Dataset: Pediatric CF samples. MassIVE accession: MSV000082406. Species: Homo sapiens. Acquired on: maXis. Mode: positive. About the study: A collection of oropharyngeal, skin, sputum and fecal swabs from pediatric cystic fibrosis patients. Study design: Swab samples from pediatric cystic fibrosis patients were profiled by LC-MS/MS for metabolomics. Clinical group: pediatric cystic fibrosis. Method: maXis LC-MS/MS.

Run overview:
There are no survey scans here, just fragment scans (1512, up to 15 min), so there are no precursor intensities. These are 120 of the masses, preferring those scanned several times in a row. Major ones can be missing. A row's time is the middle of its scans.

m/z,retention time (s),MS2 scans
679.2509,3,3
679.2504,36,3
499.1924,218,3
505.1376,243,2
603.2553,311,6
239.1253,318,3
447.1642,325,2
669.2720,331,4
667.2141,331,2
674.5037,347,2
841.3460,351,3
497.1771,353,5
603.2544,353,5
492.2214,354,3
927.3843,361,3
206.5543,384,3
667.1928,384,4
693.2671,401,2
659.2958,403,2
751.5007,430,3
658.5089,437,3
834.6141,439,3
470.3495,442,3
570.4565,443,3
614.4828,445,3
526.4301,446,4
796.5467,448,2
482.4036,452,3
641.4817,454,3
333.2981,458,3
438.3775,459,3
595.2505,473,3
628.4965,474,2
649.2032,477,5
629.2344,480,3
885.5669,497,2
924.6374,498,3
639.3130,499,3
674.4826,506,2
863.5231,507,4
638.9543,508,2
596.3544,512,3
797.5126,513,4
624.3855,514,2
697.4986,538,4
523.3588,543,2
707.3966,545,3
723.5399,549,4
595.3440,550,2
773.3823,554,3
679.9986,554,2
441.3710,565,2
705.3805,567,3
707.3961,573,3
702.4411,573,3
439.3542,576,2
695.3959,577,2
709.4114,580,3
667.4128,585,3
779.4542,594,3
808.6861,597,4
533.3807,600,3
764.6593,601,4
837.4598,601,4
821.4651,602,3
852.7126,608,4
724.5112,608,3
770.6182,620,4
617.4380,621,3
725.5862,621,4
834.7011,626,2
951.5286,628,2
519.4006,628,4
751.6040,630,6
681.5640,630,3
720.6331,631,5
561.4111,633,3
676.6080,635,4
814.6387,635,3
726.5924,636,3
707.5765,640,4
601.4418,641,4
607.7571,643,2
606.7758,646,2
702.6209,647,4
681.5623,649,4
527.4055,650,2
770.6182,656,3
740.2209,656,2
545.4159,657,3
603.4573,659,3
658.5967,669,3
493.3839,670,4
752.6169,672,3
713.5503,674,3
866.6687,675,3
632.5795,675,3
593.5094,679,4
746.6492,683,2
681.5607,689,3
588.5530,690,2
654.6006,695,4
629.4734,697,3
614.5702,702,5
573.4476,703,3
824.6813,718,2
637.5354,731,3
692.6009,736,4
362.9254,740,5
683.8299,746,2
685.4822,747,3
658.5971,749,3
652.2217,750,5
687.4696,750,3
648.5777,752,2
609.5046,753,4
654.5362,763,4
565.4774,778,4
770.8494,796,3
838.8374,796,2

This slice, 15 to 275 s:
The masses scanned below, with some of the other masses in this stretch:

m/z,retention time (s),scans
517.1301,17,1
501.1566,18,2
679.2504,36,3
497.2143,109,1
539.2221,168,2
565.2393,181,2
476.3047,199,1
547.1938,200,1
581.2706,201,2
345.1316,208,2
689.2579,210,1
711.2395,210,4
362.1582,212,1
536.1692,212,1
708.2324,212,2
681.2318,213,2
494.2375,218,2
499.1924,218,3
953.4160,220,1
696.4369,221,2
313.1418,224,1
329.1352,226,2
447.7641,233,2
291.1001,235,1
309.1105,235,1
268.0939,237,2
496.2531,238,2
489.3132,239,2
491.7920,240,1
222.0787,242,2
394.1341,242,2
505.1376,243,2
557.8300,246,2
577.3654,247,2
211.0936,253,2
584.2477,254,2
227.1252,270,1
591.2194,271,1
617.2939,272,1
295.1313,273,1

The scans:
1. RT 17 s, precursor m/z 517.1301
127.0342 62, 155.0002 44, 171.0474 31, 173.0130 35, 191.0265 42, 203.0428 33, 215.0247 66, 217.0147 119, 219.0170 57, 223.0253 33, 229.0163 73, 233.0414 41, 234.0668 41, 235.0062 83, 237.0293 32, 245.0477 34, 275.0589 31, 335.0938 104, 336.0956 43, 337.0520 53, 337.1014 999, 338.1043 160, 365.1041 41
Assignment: Formula candidates: C21H29N2O9S2+, score 0.11. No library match.

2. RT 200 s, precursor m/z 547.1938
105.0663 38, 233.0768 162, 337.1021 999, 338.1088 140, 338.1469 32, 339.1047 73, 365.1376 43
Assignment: Formula candidates: C23H35N2O11S+, score 0.13. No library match.

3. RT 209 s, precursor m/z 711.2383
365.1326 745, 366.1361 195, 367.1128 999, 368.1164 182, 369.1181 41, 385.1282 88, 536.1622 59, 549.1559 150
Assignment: Ion formula probably C38H40NaO12+.
Fragment ions:
- 365.1326 = C29H17+
- 367.1128 = C19H20NaO6+
- 385.1282 = C21H21O7+

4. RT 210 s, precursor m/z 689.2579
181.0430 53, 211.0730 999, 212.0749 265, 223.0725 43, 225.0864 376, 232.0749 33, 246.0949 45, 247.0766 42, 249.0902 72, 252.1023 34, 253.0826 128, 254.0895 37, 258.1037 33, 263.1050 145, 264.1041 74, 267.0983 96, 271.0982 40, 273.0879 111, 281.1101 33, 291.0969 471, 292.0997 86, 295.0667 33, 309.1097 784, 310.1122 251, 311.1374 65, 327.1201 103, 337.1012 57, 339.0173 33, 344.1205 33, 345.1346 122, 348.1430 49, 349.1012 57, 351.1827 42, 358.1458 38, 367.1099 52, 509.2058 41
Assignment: Ion formula probably C38H41O12+. Another ion of the same compound would help confirm this. Much of the strong signal is not assigned to this ion.

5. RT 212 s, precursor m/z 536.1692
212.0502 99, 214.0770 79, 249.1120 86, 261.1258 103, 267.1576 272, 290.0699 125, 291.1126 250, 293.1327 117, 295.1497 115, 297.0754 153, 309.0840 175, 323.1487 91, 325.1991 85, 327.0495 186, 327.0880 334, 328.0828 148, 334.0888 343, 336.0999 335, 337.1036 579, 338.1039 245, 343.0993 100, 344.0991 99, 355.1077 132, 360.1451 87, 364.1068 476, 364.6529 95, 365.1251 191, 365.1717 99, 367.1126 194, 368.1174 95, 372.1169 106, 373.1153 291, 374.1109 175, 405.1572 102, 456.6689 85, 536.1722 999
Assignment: Formula candidates: C27H31NNaO7S+, score 0.12. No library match.

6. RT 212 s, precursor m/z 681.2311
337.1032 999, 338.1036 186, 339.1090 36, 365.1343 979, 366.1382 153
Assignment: Formula candidates: C25H42N2NaO18+, score 0.10. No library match.

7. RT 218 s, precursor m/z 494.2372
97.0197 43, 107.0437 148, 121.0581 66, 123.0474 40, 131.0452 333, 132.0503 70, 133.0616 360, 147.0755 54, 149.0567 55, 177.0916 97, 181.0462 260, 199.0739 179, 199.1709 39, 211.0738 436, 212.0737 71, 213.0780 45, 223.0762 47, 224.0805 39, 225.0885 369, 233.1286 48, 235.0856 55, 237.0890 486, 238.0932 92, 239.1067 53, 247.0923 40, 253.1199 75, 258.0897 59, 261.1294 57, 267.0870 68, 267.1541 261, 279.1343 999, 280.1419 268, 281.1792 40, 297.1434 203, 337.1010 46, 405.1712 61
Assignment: The ion is C25H36NO9+. This scan alone may not settle the call. Much of the strong signal is not assigned to this ion.

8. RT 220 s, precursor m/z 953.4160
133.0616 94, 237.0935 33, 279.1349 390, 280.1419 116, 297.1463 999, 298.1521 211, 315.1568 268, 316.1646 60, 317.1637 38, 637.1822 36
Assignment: C50H65O18+; most likely C25H32O9 as [2M+H]+. No structure assigned. Another ion of the same compound would help confirm this.
Fragment ions:
- 297.1463 = C19H21O3+
- 315.1568 = C19H23O4+

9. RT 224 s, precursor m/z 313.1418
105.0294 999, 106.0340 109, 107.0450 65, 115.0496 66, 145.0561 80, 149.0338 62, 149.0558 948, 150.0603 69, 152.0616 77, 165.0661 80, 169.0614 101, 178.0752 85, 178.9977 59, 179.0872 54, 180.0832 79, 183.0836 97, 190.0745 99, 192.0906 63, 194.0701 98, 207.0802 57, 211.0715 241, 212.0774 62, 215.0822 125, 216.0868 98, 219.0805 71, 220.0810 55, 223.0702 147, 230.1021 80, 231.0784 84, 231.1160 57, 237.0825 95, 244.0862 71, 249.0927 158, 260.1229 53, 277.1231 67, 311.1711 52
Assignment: Ion formula probably C19H21O4+. This scan alone may not settle the call. Much of the strong signal is not assigned to this ion.

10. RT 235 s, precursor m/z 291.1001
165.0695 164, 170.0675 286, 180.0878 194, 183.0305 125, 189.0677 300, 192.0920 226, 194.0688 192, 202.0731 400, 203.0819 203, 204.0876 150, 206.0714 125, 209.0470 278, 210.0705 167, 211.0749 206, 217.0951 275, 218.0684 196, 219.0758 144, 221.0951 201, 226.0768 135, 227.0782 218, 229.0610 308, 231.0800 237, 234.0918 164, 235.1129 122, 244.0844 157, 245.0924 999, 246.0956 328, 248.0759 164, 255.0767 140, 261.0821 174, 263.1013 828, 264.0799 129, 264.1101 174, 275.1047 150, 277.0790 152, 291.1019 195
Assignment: Neutral losses: C2H4O2 to 231.0800. No confident formula. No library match.

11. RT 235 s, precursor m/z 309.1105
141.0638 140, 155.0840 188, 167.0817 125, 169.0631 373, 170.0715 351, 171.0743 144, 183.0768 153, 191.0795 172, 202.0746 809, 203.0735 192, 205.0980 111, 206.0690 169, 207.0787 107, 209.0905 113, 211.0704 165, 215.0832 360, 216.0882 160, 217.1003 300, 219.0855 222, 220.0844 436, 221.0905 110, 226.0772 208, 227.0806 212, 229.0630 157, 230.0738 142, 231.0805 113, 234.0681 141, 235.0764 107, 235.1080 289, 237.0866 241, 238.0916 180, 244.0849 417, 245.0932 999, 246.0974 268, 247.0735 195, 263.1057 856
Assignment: Ion formula probably C19H17O4+. Much of the strong signal is not assigned to this ion.

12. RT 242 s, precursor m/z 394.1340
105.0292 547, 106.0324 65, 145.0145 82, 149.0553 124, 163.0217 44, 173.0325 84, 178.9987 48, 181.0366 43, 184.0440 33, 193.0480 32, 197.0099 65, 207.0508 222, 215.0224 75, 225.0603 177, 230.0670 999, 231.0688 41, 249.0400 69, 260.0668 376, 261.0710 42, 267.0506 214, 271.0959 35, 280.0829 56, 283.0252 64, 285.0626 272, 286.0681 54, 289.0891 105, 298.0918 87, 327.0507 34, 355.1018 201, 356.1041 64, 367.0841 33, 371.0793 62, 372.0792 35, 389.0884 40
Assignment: No confident formula. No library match.

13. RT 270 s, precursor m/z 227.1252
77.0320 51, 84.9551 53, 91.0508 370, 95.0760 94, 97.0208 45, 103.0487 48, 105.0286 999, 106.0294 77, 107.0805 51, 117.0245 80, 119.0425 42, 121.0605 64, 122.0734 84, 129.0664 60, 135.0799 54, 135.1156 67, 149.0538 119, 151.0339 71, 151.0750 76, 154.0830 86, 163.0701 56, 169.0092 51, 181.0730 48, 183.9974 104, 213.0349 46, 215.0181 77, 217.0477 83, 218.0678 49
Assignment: Ion formula probably C10H20NaO4+. Another ion of the same compound would help confirm this. Much of the strong signal is not assigned to this ion.

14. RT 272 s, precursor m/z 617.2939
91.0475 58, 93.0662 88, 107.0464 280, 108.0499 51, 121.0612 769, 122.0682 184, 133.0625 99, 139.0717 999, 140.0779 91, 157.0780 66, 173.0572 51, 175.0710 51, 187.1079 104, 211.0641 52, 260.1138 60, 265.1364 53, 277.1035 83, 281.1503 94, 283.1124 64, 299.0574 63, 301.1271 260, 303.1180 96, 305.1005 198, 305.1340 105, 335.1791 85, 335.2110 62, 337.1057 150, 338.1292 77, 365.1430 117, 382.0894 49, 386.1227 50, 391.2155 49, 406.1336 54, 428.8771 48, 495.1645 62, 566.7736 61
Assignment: Ion formula probably C33H45O11+. This scan alone may not settle the call. Much of the strong signal is not assigned to this ion.

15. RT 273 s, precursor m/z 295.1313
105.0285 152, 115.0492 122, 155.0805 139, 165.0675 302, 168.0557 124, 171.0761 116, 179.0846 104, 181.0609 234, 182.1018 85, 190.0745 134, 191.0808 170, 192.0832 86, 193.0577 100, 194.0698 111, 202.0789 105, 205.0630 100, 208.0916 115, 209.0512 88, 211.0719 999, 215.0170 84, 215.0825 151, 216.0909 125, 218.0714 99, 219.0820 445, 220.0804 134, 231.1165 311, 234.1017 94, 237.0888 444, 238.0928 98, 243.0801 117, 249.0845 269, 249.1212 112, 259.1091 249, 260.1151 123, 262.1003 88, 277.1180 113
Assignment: Neutral losses: CH2O2 + H2O to 231.1165. Low-mass fragments fit 115.0492 C4H7N2O2+. No confident formula. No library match.

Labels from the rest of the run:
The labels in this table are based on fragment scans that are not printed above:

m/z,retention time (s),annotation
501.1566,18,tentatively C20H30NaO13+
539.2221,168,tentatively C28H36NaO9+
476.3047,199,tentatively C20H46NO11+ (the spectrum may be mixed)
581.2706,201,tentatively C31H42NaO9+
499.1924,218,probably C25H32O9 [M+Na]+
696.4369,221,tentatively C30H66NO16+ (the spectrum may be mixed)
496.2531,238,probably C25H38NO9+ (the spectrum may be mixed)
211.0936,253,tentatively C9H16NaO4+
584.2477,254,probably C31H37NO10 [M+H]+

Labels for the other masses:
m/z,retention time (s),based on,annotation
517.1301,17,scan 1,not assigned
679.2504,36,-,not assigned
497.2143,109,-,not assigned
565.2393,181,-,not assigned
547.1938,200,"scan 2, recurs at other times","not assigned (perhaps background, or a peak's tail)"
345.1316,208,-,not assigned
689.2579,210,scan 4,tentatively C38H41O12+ (the spectrum may be mixed)
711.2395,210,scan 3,tentatively C38H40NaO12+
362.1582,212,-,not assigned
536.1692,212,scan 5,not assigned
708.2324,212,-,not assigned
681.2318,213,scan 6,not assigned
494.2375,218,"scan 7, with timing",probably [M+NH4]+ of the molecule that gives 499.1924 (C25H32O9)
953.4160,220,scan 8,probably C25H32O9 [2M+H]+
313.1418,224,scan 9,tentatively C19H21O4+ (the spectrum may be mixed)
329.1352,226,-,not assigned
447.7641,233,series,"probably a PEG-type polymer or detergent, in a series 44.026 Da apart in neutral mass"
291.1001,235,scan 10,not assigned
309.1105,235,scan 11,tentatively C19H17O4+ (the spectrum may be mixed)
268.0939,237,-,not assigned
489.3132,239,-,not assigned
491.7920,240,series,"probably a PEG-type polymer or detergent, in a series 44.026 Da apart in neutral mass"
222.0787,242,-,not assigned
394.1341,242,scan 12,not assigned
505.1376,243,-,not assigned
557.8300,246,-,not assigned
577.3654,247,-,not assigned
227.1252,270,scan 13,tentatively C10H20NaO4+ (the spectrum may be mixed)
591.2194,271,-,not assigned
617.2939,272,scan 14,tentatively C33H45O11+ (the spectrum may be mixed)
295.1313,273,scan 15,not assigned

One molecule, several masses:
- At 218 s, 2 masses probably come from one molecule, C25H32O9: 499.1924 [M+Na]+ and 494.2375 [M+NH4]+.